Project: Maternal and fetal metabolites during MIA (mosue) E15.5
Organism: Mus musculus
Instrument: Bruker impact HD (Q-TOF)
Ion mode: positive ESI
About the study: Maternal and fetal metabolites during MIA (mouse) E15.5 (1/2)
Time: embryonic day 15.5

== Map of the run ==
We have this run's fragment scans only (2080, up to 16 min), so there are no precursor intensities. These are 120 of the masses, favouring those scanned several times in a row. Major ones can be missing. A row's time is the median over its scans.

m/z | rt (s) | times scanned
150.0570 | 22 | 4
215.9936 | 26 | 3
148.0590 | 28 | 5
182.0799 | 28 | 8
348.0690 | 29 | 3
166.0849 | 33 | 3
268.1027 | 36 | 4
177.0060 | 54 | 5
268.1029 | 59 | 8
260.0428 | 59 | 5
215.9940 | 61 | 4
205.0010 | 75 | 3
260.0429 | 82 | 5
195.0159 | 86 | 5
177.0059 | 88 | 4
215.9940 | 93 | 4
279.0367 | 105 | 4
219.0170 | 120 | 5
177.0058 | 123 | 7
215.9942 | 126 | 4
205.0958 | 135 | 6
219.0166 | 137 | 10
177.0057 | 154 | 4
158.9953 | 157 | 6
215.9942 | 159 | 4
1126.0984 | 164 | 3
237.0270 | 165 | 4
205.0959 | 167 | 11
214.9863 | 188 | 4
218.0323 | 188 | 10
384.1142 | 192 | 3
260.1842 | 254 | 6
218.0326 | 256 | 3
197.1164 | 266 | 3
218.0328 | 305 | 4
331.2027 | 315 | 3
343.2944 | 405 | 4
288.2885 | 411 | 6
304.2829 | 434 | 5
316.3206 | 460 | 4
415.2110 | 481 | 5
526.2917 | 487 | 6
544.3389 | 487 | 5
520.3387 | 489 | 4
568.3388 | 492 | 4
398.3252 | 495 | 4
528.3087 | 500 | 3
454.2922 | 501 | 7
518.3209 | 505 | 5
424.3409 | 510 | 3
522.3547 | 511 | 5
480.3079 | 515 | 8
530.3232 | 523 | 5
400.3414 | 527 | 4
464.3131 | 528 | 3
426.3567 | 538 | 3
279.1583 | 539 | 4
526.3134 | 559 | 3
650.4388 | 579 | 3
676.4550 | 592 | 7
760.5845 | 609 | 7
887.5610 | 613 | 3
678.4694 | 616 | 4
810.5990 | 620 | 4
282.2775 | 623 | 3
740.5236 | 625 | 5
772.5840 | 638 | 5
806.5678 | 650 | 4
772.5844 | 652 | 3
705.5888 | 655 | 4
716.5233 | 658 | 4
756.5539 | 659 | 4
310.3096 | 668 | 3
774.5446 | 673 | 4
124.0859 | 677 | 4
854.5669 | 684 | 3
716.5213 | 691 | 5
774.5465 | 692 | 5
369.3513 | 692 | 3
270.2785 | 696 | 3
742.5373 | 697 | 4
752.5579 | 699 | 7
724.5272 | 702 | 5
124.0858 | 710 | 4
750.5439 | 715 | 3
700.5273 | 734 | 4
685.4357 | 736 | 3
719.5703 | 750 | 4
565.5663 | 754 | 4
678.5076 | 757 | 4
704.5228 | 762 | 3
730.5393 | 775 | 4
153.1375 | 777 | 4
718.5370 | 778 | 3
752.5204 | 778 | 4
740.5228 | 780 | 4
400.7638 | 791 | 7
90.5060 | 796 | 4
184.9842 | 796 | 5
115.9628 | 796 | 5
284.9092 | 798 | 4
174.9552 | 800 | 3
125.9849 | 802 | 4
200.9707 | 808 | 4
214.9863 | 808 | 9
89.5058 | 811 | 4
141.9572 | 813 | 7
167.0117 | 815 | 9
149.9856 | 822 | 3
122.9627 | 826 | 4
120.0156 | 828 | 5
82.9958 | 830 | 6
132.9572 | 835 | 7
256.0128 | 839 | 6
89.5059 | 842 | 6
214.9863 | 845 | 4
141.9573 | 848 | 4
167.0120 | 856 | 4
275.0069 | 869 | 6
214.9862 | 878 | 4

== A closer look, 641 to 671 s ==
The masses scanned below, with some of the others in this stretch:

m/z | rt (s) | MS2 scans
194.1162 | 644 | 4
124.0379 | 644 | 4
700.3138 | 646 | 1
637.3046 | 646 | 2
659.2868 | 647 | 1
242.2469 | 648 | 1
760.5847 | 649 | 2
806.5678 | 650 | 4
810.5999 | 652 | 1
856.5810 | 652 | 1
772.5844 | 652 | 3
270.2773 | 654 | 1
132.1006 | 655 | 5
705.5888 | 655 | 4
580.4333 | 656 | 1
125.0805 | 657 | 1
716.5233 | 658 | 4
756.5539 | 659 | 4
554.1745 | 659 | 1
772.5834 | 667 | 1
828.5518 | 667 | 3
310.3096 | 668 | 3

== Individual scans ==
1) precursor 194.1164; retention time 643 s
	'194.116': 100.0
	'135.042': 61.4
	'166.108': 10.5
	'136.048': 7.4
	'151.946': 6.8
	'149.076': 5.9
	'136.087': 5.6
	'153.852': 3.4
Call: Ion formula probably C11H16NO2+. This scan alone may not settle the call.

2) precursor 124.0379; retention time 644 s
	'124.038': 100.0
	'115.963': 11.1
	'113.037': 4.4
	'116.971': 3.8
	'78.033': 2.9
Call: Ion formula probably C6H6NO2+.

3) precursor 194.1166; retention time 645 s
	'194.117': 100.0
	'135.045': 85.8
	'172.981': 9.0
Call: Ion formula probably C11H16NO2+. This scan alone may not settle the call.

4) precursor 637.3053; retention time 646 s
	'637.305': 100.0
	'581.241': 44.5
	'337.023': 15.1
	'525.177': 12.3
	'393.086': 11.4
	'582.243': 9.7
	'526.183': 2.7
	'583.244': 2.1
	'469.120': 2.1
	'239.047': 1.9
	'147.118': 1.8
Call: Ion formula probably C33H51O8P2+.
Peak assignments:
393.086 = C15H23O8P2+
525.177 = C25H35O8P2+ (loss of C8H16)
581.241 = C29H43O8P2+ (loss of C4H8)
637.305 = C33H51O8P2+ (precursor)
Possible structures for C33H50O8P2 [M+H]+ (probability):
CC(C)(C)c1ccc(OP2(=O)OCC3(CO2)COP(=O)(Oc2ccc(C(C)(C)C)cc2C(C)(C)C)OC3)c(C(C)(C)C)c1 (0.31)
something else (0.69)

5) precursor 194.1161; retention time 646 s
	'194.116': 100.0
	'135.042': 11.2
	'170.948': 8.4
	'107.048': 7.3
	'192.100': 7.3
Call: Ion formula probably C11H16NO2+. This scan alone may not settle the call.

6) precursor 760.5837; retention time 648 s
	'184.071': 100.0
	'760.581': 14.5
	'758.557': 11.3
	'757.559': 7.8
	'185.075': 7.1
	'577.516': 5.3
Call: Level 3: PC 34:1 | C42H82NO8P | [M+H]+.
Peak assignments:
577.516 = C37H69O4+ (loss of C5H14NO4P)
760.581 = C42H83NO8P+ (precursor)

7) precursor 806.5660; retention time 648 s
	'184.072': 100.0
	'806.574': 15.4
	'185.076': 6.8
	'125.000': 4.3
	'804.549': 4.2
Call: [M+H]+ of PC 38:6, C46H80NO8P (rule-based lipid annotation). Sum composition; the individual chains are not resolved.
Peak assignments:
184.072 = C5H15NO4P+
806.574 = C46H81NO8P+ (precursor)

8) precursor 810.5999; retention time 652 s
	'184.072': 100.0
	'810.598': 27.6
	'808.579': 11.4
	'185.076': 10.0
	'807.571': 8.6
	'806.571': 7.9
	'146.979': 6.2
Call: Ion C46H85NO8P+, likely [M+H]+ of C46H84NO8P; structure open. Likely class: Glycerophospholipids.
Peak assignments:
184.072 = C5H15NO4P+
810.598 = C46H85NO8P+ (precursor)

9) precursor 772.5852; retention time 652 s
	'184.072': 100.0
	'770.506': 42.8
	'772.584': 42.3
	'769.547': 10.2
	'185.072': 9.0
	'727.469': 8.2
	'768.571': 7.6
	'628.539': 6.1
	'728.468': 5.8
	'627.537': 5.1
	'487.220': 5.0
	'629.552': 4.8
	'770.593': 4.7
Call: Ion formula probably C43H83NO8P+.
Peak assignments:
184.072 = C5H15NO4P+
628.539 = C37H75NO4P+ (loss of C6H8O4)
772.584 = C43H83NO8P+ (precursor)

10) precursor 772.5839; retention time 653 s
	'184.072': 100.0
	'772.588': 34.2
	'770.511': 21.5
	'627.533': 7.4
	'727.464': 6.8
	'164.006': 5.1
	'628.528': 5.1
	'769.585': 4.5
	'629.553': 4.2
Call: Ion C43H83NO8P+, likely [M+H]+ of C43H82NO8P; structure open. Likely class: Glycerophospholipids.
Peak assignments:
184.072 = C5H15NO4P+
627.533 = C41H71O4+
628.528 = C40H70NO4+
772.588 = C43H83NO8P+ (precursor)

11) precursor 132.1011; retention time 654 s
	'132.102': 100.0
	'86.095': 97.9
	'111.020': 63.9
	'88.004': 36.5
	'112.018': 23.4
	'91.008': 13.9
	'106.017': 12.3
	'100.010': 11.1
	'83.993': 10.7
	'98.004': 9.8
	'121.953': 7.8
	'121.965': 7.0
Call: Ion formula C6H14NO2+; adduct and structure open.

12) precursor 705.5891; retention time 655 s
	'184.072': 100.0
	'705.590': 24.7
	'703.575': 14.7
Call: Ion formula C39H82N2O6P+; adduct and structure open. Likely class: Sphingolipids.
Peak assignments:
184.072 = C5H15NO4P+
705.590 = C39H82N2O6P+ (precursor)

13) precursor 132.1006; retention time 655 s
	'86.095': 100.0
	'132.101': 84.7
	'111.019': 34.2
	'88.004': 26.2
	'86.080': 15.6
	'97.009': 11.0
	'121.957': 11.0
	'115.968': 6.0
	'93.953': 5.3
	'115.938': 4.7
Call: Mass differences fit CH2O2 to 86.095.

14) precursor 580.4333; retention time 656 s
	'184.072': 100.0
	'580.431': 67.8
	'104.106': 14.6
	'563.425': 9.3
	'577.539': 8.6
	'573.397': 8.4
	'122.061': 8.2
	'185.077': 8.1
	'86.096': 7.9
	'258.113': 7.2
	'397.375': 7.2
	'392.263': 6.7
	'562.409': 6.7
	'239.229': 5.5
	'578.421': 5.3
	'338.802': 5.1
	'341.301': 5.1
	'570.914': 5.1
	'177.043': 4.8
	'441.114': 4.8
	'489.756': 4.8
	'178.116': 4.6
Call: LPC 22:0, C30H62NO7P, [M+H]+; lysophosphatidylcholine by its class-specific fragments.
Peak assignments:
86.096 = C5H12N+
104.106 = C5H14NO+
184.072 = C5H15NO4P+
341.301 = C21H41O3+
580.431 = C30H63NO7P+ (precursor)

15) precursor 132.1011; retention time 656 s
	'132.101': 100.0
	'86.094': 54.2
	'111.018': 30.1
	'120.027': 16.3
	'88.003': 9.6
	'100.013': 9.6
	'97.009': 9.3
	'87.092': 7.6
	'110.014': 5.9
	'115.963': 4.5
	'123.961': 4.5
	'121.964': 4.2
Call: Ion formula C6H14NO2+; adduct and structure open. This scan alone may not settle the call.

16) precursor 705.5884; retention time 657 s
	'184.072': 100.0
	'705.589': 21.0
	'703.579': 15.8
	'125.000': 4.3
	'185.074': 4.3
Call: Ion formula C39H82N2O6P+; adduct and structure open. Likely class: Sphingolipids.
Peak assignments:
184.072 = C5H15NO4P+
705.589 = C39H82N2O6P+ (precursor)

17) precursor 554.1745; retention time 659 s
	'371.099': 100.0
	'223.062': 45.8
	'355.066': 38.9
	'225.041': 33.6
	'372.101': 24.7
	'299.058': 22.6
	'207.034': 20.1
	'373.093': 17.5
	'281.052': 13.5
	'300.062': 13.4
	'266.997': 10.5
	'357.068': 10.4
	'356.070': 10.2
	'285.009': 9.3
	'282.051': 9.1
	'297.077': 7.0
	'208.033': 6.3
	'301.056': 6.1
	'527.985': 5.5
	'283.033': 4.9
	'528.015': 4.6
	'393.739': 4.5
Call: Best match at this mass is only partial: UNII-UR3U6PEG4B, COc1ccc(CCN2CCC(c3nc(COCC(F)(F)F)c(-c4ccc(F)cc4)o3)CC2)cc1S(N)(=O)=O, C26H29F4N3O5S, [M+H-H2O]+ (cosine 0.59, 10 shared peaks).

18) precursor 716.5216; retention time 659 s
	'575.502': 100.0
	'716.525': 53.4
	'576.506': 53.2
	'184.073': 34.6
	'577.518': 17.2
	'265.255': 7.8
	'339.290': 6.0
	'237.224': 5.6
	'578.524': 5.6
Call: Mass differences fit C2H8NO4P to 575.502. Tentative formulas, best first: C39H75NO8P+ 0.68. The first would be C39H74NO8P as [M+H]+. If C39H75NO8P+: assigned ions: 577.518 C37H69O4+, 576.506 C33H71NO4P+, 575.502 C37H67O4+, 184.073 C5H15NO4P+.

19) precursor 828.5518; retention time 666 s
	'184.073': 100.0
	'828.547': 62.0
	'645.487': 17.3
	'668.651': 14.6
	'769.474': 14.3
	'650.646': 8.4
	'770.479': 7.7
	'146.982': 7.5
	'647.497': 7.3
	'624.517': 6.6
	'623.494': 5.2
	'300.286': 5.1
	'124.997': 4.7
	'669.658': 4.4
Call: Ion formula probably C46H80NNaO8P+. Likely class: Glycerophospholipids.
Peak assignments:
645.487 = C43H65O4+
769.474 = C43H71NaO8P+ (loss of C3H9N)
828.547 = C46H80NNaO8P+ (precursor)

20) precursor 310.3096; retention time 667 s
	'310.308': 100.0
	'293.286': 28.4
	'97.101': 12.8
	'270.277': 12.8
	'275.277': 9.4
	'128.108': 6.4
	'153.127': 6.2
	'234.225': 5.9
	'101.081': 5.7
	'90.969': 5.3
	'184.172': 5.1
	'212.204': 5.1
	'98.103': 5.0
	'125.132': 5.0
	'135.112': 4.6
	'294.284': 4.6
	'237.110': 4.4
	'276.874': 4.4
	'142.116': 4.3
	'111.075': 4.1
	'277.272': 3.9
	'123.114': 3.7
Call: Ion C20H40NO+, likely [M+H]+ of C20H39NO; structure open.

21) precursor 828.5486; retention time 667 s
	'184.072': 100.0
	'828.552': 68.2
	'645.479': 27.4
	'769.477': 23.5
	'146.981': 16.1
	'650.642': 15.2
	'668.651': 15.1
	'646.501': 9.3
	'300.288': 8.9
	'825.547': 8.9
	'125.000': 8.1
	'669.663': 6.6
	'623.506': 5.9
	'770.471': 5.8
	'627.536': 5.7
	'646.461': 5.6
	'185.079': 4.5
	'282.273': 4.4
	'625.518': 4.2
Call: Ion formula probably C46H80NNaO8P+. Another ion of the same compound would help confirm this.
Peak assignments:
146.981 = C2H5NaO4P+
185.079 = C9H13O4+
300.288 = C18H38NO2+
769.477 = C43H71NaO8P+ (loss of C3H9N)
770.471 = C42H70NNaO8P+ (loss of C4H10)
828.552 = C46H80NNaO8P+ (precursor)

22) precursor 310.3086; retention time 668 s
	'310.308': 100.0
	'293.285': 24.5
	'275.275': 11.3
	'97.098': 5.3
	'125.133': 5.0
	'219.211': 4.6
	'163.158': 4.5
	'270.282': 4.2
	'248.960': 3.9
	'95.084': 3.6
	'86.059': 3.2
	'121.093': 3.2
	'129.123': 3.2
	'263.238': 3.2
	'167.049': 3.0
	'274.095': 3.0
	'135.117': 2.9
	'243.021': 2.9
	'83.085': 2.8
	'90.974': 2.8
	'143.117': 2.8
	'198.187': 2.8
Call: Ion formula probably C20H40NO+. This scan alone may not settle the call.

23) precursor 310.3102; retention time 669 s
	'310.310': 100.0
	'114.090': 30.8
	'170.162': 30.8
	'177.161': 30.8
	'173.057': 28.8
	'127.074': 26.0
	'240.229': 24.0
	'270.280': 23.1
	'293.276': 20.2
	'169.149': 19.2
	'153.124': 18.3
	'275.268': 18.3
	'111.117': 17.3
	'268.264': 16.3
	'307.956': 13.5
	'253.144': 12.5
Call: Ion formula probably C20H40NO+.

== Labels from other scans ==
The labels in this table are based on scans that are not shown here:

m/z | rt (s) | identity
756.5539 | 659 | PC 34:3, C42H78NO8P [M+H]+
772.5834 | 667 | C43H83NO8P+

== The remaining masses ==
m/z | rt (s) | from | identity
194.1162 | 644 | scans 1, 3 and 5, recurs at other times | tentatively C11H16NO2+ (perhaps background, or a peak's tail)
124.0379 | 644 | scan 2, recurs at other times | tentatively C6H6NO2+ (perhaps background, or a peak's tail)
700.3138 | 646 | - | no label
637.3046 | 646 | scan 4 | tentatively C33H51O8P2+
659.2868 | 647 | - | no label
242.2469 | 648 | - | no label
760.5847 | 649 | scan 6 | PC 34:1, C42H82NO8P [M+H]+
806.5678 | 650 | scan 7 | PC 38:6, C46H80NO8P [M+H]+
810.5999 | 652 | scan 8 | probably C46H84NO8P [M+H]+
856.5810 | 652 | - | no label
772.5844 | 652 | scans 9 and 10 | probably C43H82NO8P [M+H]+
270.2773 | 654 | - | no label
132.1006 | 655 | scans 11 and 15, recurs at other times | probably C6H14NO2+ (perhaps background, or a peak's tail)
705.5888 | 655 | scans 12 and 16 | C39H82N2O6P+
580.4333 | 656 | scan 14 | LPC 22:0, C30H62NO7P [M+H]+
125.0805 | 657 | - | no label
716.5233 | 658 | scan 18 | no label
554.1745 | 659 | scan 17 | no label
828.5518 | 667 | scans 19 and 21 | tentatively C46H80NNaO8P+
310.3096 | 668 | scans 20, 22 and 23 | probably C20H39NO [M+H]+